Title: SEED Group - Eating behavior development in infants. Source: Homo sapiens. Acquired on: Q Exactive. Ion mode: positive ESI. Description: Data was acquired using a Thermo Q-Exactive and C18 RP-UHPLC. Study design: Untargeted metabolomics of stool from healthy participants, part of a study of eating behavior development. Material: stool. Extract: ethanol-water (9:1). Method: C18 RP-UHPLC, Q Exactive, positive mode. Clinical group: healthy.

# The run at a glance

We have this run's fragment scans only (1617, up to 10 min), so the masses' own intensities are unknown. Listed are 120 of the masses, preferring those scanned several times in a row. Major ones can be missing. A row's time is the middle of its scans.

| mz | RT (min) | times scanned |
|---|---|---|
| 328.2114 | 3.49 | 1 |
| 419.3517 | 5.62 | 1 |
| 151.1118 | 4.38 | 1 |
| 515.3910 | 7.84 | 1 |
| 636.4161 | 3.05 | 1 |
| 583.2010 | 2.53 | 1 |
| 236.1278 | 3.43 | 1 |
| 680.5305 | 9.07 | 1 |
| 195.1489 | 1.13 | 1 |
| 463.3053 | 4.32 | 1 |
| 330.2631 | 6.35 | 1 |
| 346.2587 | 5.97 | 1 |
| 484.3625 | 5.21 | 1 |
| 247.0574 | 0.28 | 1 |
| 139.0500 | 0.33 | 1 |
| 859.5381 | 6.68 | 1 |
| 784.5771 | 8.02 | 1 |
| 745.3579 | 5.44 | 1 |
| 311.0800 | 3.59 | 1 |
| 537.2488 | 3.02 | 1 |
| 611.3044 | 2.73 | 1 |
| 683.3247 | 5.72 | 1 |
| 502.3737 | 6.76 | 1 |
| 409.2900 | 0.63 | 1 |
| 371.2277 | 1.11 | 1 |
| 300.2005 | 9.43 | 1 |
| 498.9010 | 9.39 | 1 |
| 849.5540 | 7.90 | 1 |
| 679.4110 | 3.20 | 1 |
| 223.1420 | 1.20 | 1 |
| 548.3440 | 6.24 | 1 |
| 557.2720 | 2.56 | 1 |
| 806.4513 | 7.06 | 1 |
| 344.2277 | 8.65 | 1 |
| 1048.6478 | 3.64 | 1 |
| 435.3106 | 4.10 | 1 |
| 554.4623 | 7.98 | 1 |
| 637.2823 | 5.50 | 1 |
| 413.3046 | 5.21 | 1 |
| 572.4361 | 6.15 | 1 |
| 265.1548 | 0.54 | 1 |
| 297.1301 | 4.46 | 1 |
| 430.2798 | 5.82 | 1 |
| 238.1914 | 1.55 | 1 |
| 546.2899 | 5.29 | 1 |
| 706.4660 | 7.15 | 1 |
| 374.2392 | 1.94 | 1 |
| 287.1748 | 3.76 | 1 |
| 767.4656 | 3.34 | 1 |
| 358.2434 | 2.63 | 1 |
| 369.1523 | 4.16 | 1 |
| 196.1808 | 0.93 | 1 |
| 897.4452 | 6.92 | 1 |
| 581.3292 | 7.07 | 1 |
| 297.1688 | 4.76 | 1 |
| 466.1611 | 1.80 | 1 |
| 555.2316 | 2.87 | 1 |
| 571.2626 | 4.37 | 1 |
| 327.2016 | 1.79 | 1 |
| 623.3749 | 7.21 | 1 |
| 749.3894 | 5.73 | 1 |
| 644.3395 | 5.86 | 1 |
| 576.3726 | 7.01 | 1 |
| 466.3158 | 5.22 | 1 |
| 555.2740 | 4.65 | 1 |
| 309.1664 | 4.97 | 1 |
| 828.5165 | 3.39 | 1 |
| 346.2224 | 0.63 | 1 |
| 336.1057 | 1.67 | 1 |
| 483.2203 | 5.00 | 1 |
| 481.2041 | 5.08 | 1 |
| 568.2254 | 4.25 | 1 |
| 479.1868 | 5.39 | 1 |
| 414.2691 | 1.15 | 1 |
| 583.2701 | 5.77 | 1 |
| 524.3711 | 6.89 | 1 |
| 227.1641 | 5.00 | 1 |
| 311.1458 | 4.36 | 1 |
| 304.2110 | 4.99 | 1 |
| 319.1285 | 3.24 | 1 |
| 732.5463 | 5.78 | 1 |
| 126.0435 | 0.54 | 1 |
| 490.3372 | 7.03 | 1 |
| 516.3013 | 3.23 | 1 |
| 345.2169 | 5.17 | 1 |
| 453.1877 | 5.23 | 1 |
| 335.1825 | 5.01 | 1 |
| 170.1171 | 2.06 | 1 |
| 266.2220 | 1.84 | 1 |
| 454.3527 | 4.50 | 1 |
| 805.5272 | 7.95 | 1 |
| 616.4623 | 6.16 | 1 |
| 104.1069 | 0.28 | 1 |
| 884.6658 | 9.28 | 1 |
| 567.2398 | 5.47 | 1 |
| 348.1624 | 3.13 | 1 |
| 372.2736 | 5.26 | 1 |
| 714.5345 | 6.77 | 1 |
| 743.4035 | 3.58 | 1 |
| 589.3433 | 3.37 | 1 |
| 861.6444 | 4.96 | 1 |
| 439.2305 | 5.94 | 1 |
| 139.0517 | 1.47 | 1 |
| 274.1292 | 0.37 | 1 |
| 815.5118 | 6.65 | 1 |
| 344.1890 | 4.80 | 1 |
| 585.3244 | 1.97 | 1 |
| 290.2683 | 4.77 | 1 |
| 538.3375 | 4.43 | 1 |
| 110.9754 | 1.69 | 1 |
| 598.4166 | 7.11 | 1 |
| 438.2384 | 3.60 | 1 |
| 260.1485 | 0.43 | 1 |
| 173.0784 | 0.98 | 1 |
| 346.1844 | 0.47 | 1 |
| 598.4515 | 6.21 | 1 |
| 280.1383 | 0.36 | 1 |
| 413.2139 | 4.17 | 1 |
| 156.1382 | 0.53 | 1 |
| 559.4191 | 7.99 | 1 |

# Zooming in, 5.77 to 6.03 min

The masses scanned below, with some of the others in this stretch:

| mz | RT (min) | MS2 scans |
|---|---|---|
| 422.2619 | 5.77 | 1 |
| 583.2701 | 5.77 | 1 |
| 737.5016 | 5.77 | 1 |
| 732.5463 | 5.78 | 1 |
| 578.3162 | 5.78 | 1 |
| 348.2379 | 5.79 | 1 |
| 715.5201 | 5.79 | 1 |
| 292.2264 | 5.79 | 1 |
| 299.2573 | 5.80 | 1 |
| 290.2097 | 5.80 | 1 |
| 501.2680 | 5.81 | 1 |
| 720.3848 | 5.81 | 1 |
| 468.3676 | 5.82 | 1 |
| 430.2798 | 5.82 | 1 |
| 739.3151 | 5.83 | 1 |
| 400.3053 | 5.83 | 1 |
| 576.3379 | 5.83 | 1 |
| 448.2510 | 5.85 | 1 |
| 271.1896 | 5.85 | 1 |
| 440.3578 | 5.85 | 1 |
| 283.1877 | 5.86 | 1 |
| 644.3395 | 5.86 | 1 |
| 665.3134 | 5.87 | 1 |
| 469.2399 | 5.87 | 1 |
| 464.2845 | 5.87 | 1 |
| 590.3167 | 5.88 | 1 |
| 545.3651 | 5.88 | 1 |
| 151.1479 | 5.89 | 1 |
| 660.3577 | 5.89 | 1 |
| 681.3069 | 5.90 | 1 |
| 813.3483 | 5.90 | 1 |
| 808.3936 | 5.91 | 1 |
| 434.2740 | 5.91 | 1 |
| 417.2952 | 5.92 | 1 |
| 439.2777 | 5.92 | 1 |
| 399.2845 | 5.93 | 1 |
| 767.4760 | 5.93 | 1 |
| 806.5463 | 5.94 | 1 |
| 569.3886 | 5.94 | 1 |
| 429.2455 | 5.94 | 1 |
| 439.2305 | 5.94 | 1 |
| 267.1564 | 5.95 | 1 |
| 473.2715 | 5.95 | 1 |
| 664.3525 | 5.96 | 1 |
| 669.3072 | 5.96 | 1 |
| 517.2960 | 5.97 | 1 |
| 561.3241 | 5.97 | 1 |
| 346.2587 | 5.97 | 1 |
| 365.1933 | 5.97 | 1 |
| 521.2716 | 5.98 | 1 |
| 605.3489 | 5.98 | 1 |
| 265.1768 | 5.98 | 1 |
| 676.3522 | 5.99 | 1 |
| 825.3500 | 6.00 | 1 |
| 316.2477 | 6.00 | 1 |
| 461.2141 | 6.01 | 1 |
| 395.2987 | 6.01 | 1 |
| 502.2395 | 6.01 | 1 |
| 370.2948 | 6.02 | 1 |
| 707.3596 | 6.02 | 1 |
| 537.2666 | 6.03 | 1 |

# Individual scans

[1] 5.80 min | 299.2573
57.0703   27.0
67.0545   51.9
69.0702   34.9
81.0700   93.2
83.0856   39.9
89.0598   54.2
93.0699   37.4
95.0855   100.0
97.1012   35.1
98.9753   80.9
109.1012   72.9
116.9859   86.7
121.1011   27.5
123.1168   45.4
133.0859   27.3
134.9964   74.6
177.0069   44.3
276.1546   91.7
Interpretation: The ion is C18H35O3+. Estimated probability 0.91.
Peak assignments: 57.0703 C4H9+ | 67.0545 C5H7+ | 69.0702 C5H9+ | 81.0700 C6H9+ | 83.0856 C6H11+ | 93.0699 C7H9+ | 95.0855 C7H11+ | 97.1012 C7H13+ | 109.1012 C8H13+ | 121.1011 C9H13+ | 123.1168 C9H15+

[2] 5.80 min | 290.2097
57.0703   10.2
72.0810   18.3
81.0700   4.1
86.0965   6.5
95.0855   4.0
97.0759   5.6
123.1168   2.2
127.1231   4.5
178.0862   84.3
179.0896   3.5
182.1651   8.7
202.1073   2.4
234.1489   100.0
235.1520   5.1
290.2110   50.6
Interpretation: By mass alone: 97.0759 C5H9N2+, 86.0965 C5H12N+, 72.0810 C4H10N+, 57.0703 C4H9+.

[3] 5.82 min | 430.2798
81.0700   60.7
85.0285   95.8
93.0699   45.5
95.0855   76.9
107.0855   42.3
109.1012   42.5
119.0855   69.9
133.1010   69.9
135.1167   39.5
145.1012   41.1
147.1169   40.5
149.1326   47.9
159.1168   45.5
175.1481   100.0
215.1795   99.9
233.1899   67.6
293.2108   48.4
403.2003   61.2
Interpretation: C22H40NO7+; most likely C22H36O7 as [M+NH4]+. No structure assigned. Estimated probability 0.96.
Peak assignments: 81.0700 C6H9+ | 85.0285 C4H5O2+ | 93.0699 C7H9+ | 95.0855 C7H11+ | 107.0855 C8H11+ | 109.1012 C8H13+ | 119.0855 C9H11+ | 135.1167 C10H15+ | 145.1012 C11H13+ | 147.1169 C11H15+ | 149.1326 C11H17+ | 159.1168 C12H15+ | 175.1481 C13H19+ | 215.1795 C16H23+ | 233.1899 C16H25O+ | 293.2108 C18H29O3+

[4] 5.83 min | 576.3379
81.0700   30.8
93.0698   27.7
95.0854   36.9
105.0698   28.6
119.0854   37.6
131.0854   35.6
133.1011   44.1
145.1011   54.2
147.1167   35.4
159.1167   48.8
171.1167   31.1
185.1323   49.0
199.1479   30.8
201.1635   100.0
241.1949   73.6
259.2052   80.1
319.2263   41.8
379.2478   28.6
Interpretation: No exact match. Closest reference: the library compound, C=C1C(OC2OC(CO)C(O)C(O)C2O)CC2C(C)(C)C(O)CCC2(C)C1CCC(C)=CCOC(=O)CC(=O)O ([M+NH4]+ 588.3378), shifted by -12.0000 (-C). (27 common, 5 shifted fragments) That gives C28H46O11 ([M+NH4]+). The formula is firmer than the structure.
Peak assignments: 81.0700 C6H9+ | 93.0698 C7H9+ | 95.0854 C7H11+ | 105.0698 C8H9+ | 119.0854 C9H11+ | 131.0854 C10H11+ | 145.1011 C11H13+ | 147.1167 C11H15+ | 159.1167 C12H15+ | 171.1167 C13H15+ | 185.1323 C14H17+ | 199.1479 C15H19+ | 201.1635 C15H21+ | 241.1949 C18H25+

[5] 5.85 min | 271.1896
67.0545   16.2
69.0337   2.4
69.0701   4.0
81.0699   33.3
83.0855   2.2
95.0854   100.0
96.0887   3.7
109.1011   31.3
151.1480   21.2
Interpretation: C15H27O4+; most likely C15H26O4 as [M+H]+. No structure assigned. Estimated probability 0.90.
Peak assignments: 67.0545 C5H7+ | 69.0701 C5H9+ | 81.0699 C6H9+ | 95.0854 C7H11+ | 109.1011 C8H13+ | 151.1480 C11H19+

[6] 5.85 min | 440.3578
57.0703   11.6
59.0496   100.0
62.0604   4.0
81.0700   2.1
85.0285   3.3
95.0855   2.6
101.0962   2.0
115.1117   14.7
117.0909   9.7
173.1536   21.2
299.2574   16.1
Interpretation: C22H50NO7+; most likely C22H46O7 as [M+NH4]+. No structure assigned. Estimated probability 0.96. Class: Organooxygen compounds.
Ranked candidates for C22H46O7 [M+NH4]+: CCCCOCC(C)OCC(C)OCC(C)OCC(C)OCC(C)OCC(C)O: 0.09 | CCCCOC(C)COC(C)COC(C)COC(C)COC(C)COC(C)CO: 0.07 | none of these: 0.84
Peak assignments: 57.0703 C4H9+ | 59.0496 C3H7O+ | 115.1117 C7H15O+ | 117.0909 C6H13O2+ | 173.1536 C10H21O2+

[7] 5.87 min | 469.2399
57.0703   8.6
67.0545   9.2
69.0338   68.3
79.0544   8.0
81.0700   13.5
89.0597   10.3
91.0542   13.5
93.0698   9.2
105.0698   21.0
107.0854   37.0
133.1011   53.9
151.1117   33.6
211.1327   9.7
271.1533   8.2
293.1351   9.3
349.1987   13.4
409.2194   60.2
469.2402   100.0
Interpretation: C22H38NaO9+; most likely C22H38O9 as [M+Na]+. No structure assigned. Estimated probability 0.96.
Peak assignments: 57.0703 C4H9+ | 67.0545 C5H7+ | 69.0338 C4H5O+ | 79.0544 C6H7+ | 81.0700 C6H9+ | 89.0597 C4H9O2+ | 91.0542 C7H7+ | 93.0698 C7H9+ | 105.0698 C8H9+ | 107.0854 C8H11+ | 151.1117 C10H15O+ | 211.1327 C12H19O3+ | 271.1533 C14H23O5+ | 293.1351 C14H22NaO5+ | 349.1987 C18H30NaO5+ | 409.2194 C20H34NaO7+ | 469.2402 C22H38NaO9+ (precursor)

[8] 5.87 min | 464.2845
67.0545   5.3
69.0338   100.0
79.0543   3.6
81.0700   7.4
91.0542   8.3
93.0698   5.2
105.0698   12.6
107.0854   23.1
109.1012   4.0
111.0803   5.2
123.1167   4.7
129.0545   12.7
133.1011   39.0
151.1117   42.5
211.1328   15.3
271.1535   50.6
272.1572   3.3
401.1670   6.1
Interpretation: Comes out with scan 7, and the two masses fit one molecule, C22H38O9, as [M+Na]+ there and [M+NH4]+ here. So this ion is probably C22H42NO9+.
Peak assignments: 67.0545 C5H7+ | 69.0338 C4H5O+ | 81.0700 C6H9+ | 91.0542 C7H7+ | 93.0698 C7H9+ | 105.0698 C8H9+ | 107.0854 C8H11+ | 111.0803 C7H11O+ | 123.1167 C9H15+ | 129.0545 C6H9O3+ | 151.1117 C10H15O+ | 211.1328 C12H19O3+ | 271.1535 C14H23O5+

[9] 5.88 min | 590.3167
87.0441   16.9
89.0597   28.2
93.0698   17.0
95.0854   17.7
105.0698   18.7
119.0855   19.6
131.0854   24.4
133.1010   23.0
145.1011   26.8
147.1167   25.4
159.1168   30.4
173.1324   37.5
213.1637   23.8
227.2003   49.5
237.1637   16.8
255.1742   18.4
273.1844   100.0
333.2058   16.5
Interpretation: C28H48NO12+; most likely C28H44O12 as [M+NH4]+. No structure assigned. Estimated probability 0.97.
Peak assignments: 87.0441 C4H7O2+ | 89.0597 C4H9O2+ | 93.0698 C7H9+ | 95.0854 C7H11+ | 105.0698 C8H9+ | 119.0855 C9H11+ | 131.0854 C10H11+ | 145.1011 C11H13+ | 147.1167 C11H15+ | 159.1168 C12H15+ | 173.1324 C13H17+ | 213.1637 C16H21+ | 227.2003 C14H27O2+ | 237.1637 C18H21+ | 255.1742 C18H23O+ | 273.1844 C18H25O2+ | 333.2058 C20H29O4+

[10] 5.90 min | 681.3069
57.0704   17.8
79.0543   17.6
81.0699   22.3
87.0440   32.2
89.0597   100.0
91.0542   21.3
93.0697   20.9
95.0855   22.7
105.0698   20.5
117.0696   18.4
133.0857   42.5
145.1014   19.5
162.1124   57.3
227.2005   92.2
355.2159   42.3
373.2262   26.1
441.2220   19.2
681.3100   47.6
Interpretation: By mass alone: 162.1124 C7H16NO3+, 145.1014 C11H13+, 117.0696 C9H9+, 105.0698 C8H9+, 95.0855 C7H11+, 93.0697 C7H9+, 91.0542 C7H7+, 89.0597 C4H9O2+, 87.0440 C4H7O2+, 81.0699 C6H9+, 79.0543 C6H7+, 57.0704 C4H9+. Possible markers: 91.0542 (benzyl or tropylium), 89.0597 (polyethylene glycol unit). Formula candidates: C29H49N2O16+, score 0.38.

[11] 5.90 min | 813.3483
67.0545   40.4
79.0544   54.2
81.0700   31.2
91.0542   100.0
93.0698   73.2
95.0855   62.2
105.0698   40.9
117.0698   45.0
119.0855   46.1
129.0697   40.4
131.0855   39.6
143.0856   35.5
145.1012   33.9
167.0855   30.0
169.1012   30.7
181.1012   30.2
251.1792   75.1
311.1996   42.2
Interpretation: By mass alone: 169.1012 C13H13+, 145.1012 C11H13+, 143.0856 C11H11+, 131.0855 C10H11+, 129.0697 C10H9+, 119.0855 C9H11+, 117.0698 C9H9+, 105.0698 C8H9+, 95.0855 C7H11+, 93.0698 C7H9+, 91.0542 C7H7+, 81.0700 C6H9+, 79.0544 C6H7+, 67.0545 C5H7+. Possible markers: 91.0542 (benzyl or tropylium).

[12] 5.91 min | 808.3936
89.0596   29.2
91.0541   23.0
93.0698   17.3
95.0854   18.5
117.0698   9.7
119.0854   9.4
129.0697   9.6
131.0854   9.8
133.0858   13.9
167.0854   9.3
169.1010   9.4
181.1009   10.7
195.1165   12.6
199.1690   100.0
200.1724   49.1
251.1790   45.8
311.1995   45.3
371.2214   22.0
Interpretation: By mass alone: 169.1010 C13H13+, 131.0854 C10H11+, 129.0697 C10H9+, 119.0854 C9H11+, 117.0698 C9H9+, 95.0854 C7H11+, 93.0698 C7H9+, 91.0541 C7H7+, 89.0596 C4H9O2+. Possible markers: 91.0541 (benzyl or tropylium), 89.0596 (polyethylene glycol unit).

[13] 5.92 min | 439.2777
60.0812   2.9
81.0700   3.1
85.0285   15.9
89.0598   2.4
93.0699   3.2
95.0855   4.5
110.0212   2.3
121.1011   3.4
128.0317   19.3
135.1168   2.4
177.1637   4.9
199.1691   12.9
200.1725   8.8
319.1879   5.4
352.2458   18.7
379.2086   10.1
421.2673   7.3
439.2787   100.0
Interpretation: C21H40N2NaO6+; most likely C21H40N2O6 as [M+Na]+. No structure assigned. Estimated probability 0.92.
Ranked candidates for C21H40N2O6 [M+Na]+: CCCCCCCCCCCCCC(O)CC(=O)NCC(=O)NC(CO)C(=O)O (in silico): 0.08 | CC(C)CCCCCCCCCCC(O)CC(=O)NCC(=O)NC(CO)C(=O)O (in silico): 0.05 | none of these: 0.87
Peak assignments: 60.0812 C3H10N+ | 81.0700 C6H9+ | 85.0285 C4H5O2+ | 93.0699 C7H9+ | 95.0855 C7H11+ | 110.0212 C3H5NNaO2+ | 121.1011 C9H13+ | 128.0317 C3H7NNaO3+ | 135.1168 C10H15+ | 177.1637 C13H21+ | 199.1691 C12H23O2+ | 319.1879 C17H28NaO4+ | 352.2458 C18H35NNaO4+ | 379.2086 C19H32NaO6+ | 421.2673 C21H38N2NaO5+ | 439.2787 C21H40N2NaO6+ (precursor)

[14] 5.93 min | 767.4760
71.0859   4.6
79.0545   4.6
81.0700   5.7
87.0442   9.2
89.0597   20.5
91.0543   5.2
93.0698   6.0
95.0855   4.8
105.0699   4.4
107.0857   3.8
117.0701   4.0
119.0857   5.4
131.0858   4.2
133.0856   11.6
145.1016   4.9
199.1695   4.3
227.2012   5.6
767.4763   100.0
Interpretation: C36H72NaO15+; most likely C36H72O15 as [M+Na]+. No structure assigned. A better scan would help confirm this. Estimated probability 0.75.
Ranked candidates for C36H72O15 [M+Na]+: CCCCCCCCCC(=O)OCCOCCOCCOCCOCCOCCOCCOCCOCCOCCOCCOCCOCCO: 0.38 | none of these: 0.62
Peak assignments: 71.0859 C5H11+ | 79.0545 C6H7+ | 81.0700 C6H9+ | 87.0442 C4H7O2+ | 89.0597 C4H9O2+ | 91.0543 C7H7+ | 93.0698 C7H9+ | 95.0855 C7H11+ | 105.0699 C8H9+ | 107.0857 C8H11+ | 117.0701 C9H9+ | 119.0857 C9H11+ | 131.0858 C10H11+ | 145.1016 C11H13+ | 199.1695 C12H23O2+ | 227.2012 C14H27O2+ | 767.4763 C36H72NaO15+ (precursor)

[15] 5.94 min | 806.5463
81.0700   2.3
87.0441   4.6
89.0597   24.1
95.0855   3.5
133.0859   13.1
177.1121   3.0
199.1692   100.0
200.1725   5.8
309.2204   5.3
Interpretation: Likely CCCCCCCCCC(=O)OCCOCCOCCOCCOCCOCCOCCOCCOCCOCCOCCOCCOCCOCCO (C38H76O16, [M+NH4]+). Estimated probability 0.72. Class: Fatty Acyls.
Ranked candidates for C38H76O16 [M+NH4]+: CCCCCCCCCC(=O)OCCOCCOCCOCCOCCOCCOCCOCCOCCOCCOCCOCCOCCOCCO: 0.72 | none of these: 0.28
Peak assignments: 87.0441 C4H7O2+ | 89.0597 C4H9O2+ (*CCOCCO) | 199.1692 C12H23O2+ (*CCOC(=O)CCCCCCCCC) | 309.2204 C22H29O+

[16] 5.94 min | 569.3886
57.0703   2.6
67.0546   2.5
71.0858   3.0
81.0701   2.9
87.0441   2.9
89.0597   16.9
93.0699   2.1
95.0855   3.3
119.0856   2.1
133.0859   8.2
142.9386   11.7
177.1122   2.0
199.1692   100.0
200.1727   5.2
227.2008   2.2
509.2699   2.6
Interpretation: [M+H]+ of C28H56O11; best candidate, uncertain: CCCCCCCCCC(=O)OCCOCCOCCOCCOCCOCCOCCOCCOCCO. Estimated probability 0.61.
Ranked candidates for C28H56O11 [M+H]+: CCCCCCCCCC(=O)OCCOCCOCCOCCOCCOCCOCCOCCOCCO: 0.61 | none of these: 0.39
Peak assignments: 89.0597 C4H9O2+ | 199.1692 C12H23O2+

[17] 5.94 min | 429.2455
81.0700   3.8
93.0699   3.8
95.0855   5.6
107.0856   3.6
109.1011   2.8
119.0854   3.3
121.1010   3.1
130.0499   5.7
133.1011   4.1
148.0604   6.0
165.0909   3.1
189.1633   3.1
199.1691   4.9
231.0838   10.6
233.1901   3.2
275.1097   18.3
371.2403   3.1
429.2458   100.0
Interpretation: [M+Na]+ of C20H38O8; best candidate, uncertain: CCCCCCCCCC(=O)OCCOCCOCCOCCOCC(=O)O. A better scan would help confirm this. Estimated probability 0.68.
Ranked candidates for C20H38O8 [M+Na]+: CCCCCCCCCC(=O)OCCOCCOCCOCCOCC(=O)O: 0.68 | none of these: 0.32
Peak assignments: 81.0700 C6H9+ | 93.0699 C7H9+ | 95.0855 C7H11+ | 107.0856 C8H11+ | 109.1011 C8H13+ | 119.0854 C9H11+ | 121.1010 C9H13+ | 165.0909 C10H13O2+ | 189.1633 C14H21+ | 199.1691 C12H23O2+ | 231.0838 C8H16NaO6+ | 233.1901 C16H25O+ | 275.1097 C10H20NaO7+ | 371.2403 C18H36NaO6+ | 429.2458 C20H38NaO8+ (precursor)

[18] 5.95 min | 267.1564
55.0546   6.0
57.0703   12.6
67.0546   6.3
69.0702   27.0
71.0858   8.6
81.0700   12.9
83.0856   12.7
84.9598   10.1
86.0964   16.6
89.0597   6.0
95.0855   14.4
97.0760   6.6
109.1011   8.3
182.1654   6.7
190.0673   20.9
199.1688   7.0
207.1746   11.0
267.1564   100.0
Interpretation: By mass alone: 109.1011 C8H13+, 97.0760 C5H9N2+, 95.0855 C7H11+, 89.0597 C4H9O2+, 86.0964 C5H12N+, 83.0856 C6H11+, 81.0700 C6H9+, 71.0858 C5H11+, 69.0702 C5H9+, 67.0546 C5H7+, 57.0703 C4H9+, 55.0546 C4H7+. Possible markers: 89.0597 (polyethylene glycol unit), 86.0964 (leucine or isoleucine immonium).

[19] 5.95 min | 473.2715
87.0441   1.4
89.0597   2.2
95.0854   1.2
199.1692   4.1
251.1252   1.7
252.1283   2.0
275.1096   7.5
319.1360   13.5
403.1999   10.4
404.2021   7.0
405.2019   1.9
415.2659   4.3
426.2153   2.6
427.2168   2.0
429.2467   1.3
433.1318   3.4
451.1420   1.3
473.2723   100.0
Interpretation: [M+Na]+ of C22H42O9; best candidate, uncertain: CCCCCCCCCC(=O)OCCOCCOCCOCCOCCOCC(=O)O. Estimated probability 0.64.
Ranked candidates for C22H42O9 [M+Na]+: CCCCCCCCCC(=O)OCCOCCOCCOCCOCCOCC(=O)O: 0.64 | none of these: 0.36
Peak assignments: 87.0441 C4H7O2+ | 89.0597 C4H9O2+ | 95.0854 C7H11+ | 199.1692 C12H23O2+ | 251.1252 C12H20NaO4+ | 275.1096 C10H20NaO7+ | 319.1360 C12H24NaO8+ | 415.2659 C20H40NaO7+ | 473.2723 C22H42NaO9+ (precursor)

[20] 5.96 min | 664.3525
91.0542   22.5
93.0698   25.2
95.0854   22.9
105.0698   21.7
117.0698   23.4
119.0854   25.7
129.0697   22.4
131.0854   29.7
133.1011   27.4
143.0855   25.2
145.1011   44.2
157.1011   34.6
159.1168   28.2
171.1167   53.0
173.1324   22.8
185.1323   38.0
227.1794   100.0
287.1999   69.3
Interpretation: Formula candidates: C31H54NO14+, score 0.73. Top candidate: [M+NH4]+ of C31H50O14. If C31H54NO14+: assigned ions: 287.1999 C19H27O2+, 227.1794 C17H23+, 185.1323 C14H17+, 173.1324 C13H17+, 171.1167 C13H15+, 159.1168 C12H15+, 157.1011 C12H13+, 145.1011 C11H13+, 143.0855 C11H11+, 131.0854 C10H11+, 129.0697 C10H9+, 119.0854 C9H11+, 117.0698 C9H9+, 105.0698 C8H9+, 95.0854 C7H11+, 93.0698 C7H9+, 91.0542 C7H7+.

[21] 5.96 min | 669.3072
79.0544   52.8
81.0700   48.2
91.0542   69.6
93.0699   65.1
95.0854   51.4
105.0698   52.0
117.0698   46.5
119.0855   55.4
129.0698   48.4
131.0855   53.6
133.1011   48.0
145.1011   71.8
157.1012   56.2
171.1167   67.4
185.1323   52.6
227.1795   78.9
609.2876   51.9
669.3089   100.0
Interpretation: Losses from the precursor: C2H4O2 to 609.2876. By mass alone: 171.1167 C13H15+, 157.1012 C12H13+, 145.1011 C11H13+, 131.0855 C10H11+, 129.0698 C10H9+, 119.0855 C9H11+, 117.0698 C9H9+, 105.0698 C8H9+, 95.0854 C7H11+, 93.0699 C7H9+, 91.0542 C7H7+, 81.0700 C6H9+, 79.0544 C6H7+. Possible markers: 91.0542 (benzyl or tropylium). Formula candidates: C28H49N2O16+, score 0.43.

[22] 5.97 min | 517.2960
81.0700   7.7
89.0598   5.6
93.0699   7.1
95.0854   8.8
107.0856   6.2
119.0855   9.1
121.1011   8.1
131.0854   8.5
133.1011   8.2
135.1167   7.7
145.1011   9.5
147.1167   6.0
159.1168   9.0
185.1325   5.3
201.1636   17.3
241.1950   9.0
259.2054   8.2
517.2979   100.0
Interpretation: Best ion formula, uncertain: C24H46NaO10+. This ion alone may not settle the call. Estimated probability 0.64.
Peak assignments: 81.0700 C6H9+ | 89.0598 C4H9O2+ | 93.0699 C7H9+ | 95.0854 C7H11+ | 107.0856 C8H11+ | 119.0855 C9H11+ | 121.1011 C9H13+ | 131.0854 C10H11+ | 135.1167 C10H15+ | 145.1011 C11H13+ | 147.1167 C11H15+ | 159.1168 C12H15+ | 185.1325 C14H17+ | 201.1636 C15H21+ | 241.1950 C18H25+ | 259.2054 C18H27O+ | 517.2979 C24H46NaO10+ (precursor)

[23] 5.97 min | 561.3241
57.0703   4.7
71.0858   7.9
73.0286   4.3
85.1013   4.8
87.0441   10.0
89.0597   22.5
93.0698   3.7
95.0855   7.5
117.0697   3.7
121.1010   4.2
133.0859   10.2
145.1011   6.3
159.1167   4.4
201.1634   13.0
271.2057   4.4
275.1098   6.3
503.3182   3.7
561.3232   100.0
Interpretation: C26H50NaO11+; most likely C26H50O11 as [M+Na]+. No structure assigned. Estimated probability 0.84.
Ranked candidates for C26H50O11 [M+Na]+: CCCCCCCCCC(=O)OCCOCCOCCOCCOCCOCCOCCOCC(=O)O: 0.49 | none of these: 0.51
Peak assignments: 57.0703 C4H9+ | 71.0858 C5H11+ | 73.0286 C3H5O2+ | 85.1013 C6H13+ | 87.0441 C4H7O2+ | 89.0597 C4H9O2+ | 93.0698 C7H9+ | 95.0855 C7H11+ | 117.0697 C9H9+ | 121.1010 C9H13+ | 145.1011 C11H13+ | 159.1167 C12H15+ | 201.1634 C15H21+ | 271.2057 C19H27O+ | 275.1098 C10H20NaO7+ | 503.3182 C24H48NaO9+ | 561.3232 C26H50NaO11+ (precursor)

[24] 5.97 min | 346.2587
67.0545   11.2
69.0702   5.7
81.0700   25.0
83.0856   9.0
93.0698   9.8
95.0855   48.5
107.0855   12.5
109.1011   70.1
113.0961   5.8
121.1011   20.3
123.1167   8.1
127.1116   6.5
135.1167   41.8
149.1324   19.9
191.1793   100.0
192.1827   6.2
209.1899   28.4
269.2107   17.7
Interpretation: C18H36NO5+; most likely C18H32O5 as [M+NH4]+. No structure assigned. Estimated probability 0.96.
Peak assignments: 67.0545 C5H7+ | 69.0702 C5H9+ | 81.0700 C6H9+ | 83.0856 C6H11+ | 93.0698 C7H9+ | 95.0855 C7H11+ | 107.0855 C8H11+ | 109.1011 C8H13+ | 113.0961 C7H13O+ | 121.1011 C9H13+ | 123.1167 C9H15+ | 127.1116 C8H15O+ | 135.1167 C10H15+ | 149.1324 C11H17+ | 209.1899 C14H25O+ | 269.2107 C16H29O3+

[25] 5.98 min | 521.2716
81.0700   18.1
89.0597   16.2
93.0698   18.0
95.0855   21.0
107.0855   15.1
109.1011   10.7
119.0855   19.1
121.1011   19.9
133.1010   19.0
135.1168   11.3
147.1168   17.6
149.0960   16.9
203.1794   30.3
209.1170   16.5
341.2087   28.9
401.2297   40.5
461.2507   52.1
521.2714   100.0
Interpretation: Best ion formula, uncertain: C26H42NaO9+. Estimated probability 0.63.
Peak assignments: 81.0700 C6H9+ | 89.0597 C4H9O2+ | 93.0698 C7H9+ | 95.0855 C7H11+ | 107.0855 C8H11+ | 109.1011 C8H13+ | 119.0855 C9H11+ | 121.1011 C9H13+ | 135.1168 C10H15+ | 147.1168 C11H15+ | 149.0960 C10H13O+ | 203.1794 C15H23+ | 209.1170 C12H17O3+ | 341.2087 C20H30NaO3+ | 401.2297 C22H34NaO5+ | 461.2507 C24H38NaO7+ | 521.2714 C26H42NaO9+ (precursor)

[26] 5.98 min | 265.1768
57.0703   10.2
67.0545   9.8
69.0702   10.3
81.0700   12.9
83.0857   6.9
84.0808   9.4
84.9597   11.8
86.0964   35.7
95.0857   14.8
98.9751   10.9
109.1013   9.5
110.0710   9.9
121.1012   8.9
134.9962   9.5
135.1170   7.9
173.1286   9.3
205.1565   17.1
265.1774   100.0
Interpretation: Losses from the precursor: C2H4O2 to 205.1565. By mass alone: 173.1286 C8H17N2O2+, 110.0710 C5H8N3+, 109.1013 C8H13+, 95.0857 C7H11+, 86.0964 C5H12N+, 84.0808 C5H10N+, 83.0857 C6H11+, 81.0700 C6H9+, 69.0702 C5H9+, 67.0545 C5H7+, 57.0703 C4H9+. Possible markers: 110.0710 (histidine immonium), 86.0964 (leucine or isoleucine immonium), 84.0808 (lysine or pipecolate immonium). Formula candidates: C12H21N6O+, score 0.13.

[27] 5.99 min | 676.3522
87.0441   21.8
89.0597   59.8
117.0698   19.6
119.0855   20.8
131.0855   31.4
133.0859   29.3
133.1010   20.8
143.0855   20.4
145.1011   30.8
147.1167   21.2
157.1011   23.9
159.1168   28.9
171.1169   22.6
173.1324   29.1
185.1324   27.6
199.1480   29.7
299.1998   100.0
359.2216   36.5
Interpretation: Formula candidates: C32H54NO14+, score 0.62. Top candidate: [M+NH4]+ of C32H50O14. If C32H54NO14+: assigned product ions: 359.2216 C22H31O4+, 299.1998 C20H27O2+, 199.1480 C15H19+, 185.1324 C14H17+, 173.1324 C13H17+, 171.1169 C13H15+, 159.1168 C12H15+, 157.1011 C12H13+, 147.1167 C11H15+, 145.1011 C11H13+, 143.0855 C11H11+, 131.0855 C10H11+, 119.0855 C9H11+, 117.0698 C9H9+, 89.0597 C4H9O2+, 87.0441 C4H7O2+.

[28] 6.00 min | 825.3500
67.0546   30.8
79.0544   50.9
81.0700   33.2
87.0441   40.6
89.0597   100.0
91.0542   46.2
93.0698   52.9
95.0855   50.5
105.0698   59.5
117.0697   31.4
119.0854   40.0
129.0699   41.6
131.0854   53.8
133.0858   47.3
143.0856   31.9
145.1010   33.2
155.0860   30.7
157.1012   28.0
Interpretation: By mass alone: 157.1012 C12H13+, 155.0860 C12H11+, 145.1010 C11H13+, 143.0856 C11H11+, 131.0854 C10H11+, 129.0699 C10H9+, 119.0854 C9H11+, 117.0697 C9H9+, 105.0698 C8H9+, 95.0855 C7H11+, 93.0698 C7H9+, 91.0542 C7H7+, 89.0597 C4H9O2+, 87.0441 C4H7O2+, 81.0700 C6H9+, 79.0544 C6H7+, 67.0546 C5H7+. Possible markers: 91.0542 (benzyl or tropylium), 89.0597 (polyethylene glycol unit).

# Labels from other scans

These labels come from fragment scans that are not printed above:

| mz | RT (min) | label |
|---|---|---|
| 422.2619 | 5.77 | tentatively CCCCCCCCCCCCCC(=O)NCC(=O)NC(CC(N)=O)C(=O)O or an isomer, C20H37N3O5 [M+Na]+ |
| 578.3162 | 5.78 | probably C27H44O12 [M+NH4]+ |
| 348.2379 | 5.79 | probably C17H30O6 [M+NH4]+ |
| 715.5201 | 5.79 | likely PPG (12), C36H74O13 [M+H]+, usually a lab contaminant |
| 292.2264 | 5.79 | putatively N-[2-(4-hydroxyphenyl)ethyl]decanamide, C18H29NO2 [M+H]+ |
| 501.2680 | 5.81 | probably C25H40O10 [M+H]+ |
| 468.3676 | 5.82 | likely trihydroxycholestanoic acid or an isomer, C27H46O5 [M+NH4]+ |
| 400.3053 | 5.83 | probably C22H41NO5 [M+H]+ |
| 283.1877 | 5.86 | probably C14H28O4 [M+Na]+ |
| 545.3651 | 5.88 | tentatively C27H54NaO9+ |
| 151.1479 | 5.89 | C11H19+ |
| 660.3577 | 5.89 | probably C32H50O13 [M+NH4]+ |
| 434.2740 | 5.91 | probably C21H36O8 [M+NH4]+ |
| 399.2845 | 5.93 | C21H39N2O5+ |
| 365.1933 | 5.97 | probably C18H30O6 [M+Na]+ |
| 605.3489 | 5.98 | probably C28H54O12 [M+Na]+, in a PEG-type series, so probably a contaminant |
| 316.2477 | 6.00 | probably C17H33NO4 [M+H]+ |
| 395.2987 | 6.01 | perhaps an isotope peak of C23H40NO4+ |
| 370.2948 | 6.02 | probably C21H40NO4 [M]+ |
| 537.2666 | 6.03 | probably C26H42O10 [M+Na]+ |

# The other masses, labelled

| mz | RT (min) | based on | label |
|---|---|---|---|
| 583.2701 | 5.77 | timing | probably [M+Na]+ of the molecule that gives 578.3162 (C27H44O12) |
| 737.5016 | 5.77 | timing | probably [M+Na]+ of the molecule that gives 715.5201 (likely PPG (12)), usually a lab contaminant |
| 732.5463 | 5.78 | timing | probably [M+NH4]+ of the molecule that gives 715.5201 (likely PPG (12)), usually a lab contaminant |
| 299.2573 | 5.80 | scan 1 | C18H35O3+ |
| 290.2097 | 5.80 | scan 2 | unlabelled |
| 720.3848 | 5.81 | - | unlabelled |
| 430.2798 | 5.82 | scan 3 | probably C22H36O7 [M+NH4]+ |
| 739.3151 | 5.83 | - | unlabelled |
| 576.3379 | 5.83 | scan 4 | probably C28H46O11 [M+NH4]+ |
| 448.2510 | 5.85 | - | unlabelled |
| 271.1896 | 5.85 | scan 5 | probably C15H26O4 [M+H]+ |
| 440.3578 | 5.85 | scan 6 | probably C22H46O7 [M+NH4]+, in a PEG-type series, so probably a contaminant |
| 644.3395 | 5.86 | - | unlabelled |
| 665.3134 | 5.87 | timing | probably [M+Na]+ of the molecule that gives 660.3577 (C32H50O13) |
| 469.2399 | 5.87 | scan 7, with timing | probably [M+Na]+ of the molecule that gives 464.2845 (C22H38O9) |
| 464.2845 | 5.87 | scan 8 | probably C22H38O9 [M+NH4]+ |
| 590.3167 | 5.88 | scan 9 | probably C28H44O12 [M+NH4]+ |
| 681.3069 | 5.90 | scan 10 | unlabelled |
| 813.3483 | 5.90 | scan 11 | unlabelled |
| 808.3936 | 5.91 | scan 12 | unlabelled |
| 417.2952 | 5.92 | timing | probably [M+H]+ of the molecule that gives 439.2777 (C21H40N2O6) |
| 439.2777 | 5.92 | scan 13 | probably C21H40N2O6 [M+Na]+ |
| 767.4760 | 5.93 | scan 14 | probably C36H72O15 [M+Na]+ |
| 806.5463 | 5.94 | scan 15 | likely CCCCCCCCCC(=O)OCCOCCOCCOCCOCCOCCOCCOCCOCCOCCOCCOCCOCCOCCO, C38H76O16 [M+NH4]+, usually a lab contaminant |
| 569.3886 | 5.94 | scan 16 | tentatively CCCCCCCCCC(=O)OCCOCCOCCOCCOCCOCCOCCOCCOCCO, C28H56O11 [M+H]+, usually a lab contaminant |
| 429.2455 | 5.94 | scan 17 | tentatively CCCCCCCCCC(=O)OCCOCCOCCOCCOCC(=O)O, C20H38O8 [M+Na]+, usually a lab contaminant |
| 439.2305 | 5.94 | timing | probably [M+Na]+ of the molecule that gives 434.2740 (C21H36O8) |
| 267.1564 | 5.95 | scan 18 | unlabelled |
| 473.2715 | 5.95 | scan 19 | tentatively CCCCCCCCCC(=O)OCCOCCOCCOCCOCCOCC(=O)O, C22H42O9 [M+Na]+, usually a lab contaminant |
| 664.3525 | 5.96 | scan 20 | unlabelled |
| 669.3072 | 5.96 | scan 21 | unlabelled |
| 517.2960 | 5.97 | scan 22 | tentatively C24H46NaO10+, in a PEG-type series, so probably a contaminant |
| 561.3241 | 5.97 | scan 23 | probably C26H50O11 [M+Na]+, in a PEG-type series, so probably a contaminant |
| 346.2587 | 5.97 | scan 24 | probably C18H32O5 [M+NH4]+ |
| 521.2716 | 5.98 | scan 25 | tentatively C26H42NaO9+ |
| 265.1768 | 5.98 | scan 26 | unlabelled |
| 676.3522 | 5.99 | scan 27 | unlabelled |
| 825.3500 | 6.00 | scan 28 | unlabelled |
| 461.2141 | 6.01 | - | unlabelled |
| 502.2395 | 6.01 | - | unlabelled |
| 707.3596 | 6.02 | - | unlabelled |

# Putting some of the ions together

- At 5.78 min, 2 masses probably come from one molecule, C27H44O12: 578.3162 [M+NH4]+ and 583.2701 [M+Na]+.
- At 5.79 min, 3 masses probably come from one molecule, likely PPG (12) (C36H74O13), usually a lab contaminant: 715.5201 [M+H]+, 737.5016 [M+Na]+ and 732.5463 [M+NH4]+.
- At 5.87 min, 2 masses probably come from one molecule, C22H38O9: 464.2845 [M+NH4]+ and 469.2399 [M+Na]+.
- At 5.89 min, 2 masses probably come from one molecule, C32H50O13: 660.3577 [M+NH4]+ and 665.3134 [M+Na]+.
- At 5.91 min, 2 masses probably come from one molecule, C21H36O8: 434.2740 [M+NH4]+ and 439.2305 [M+Na]+.
- At 5.92 min, 2 masses probably come from one molecule, C21H40N2O6: 439.2777 [M+Na]+ and 417.2952 [M+H]+.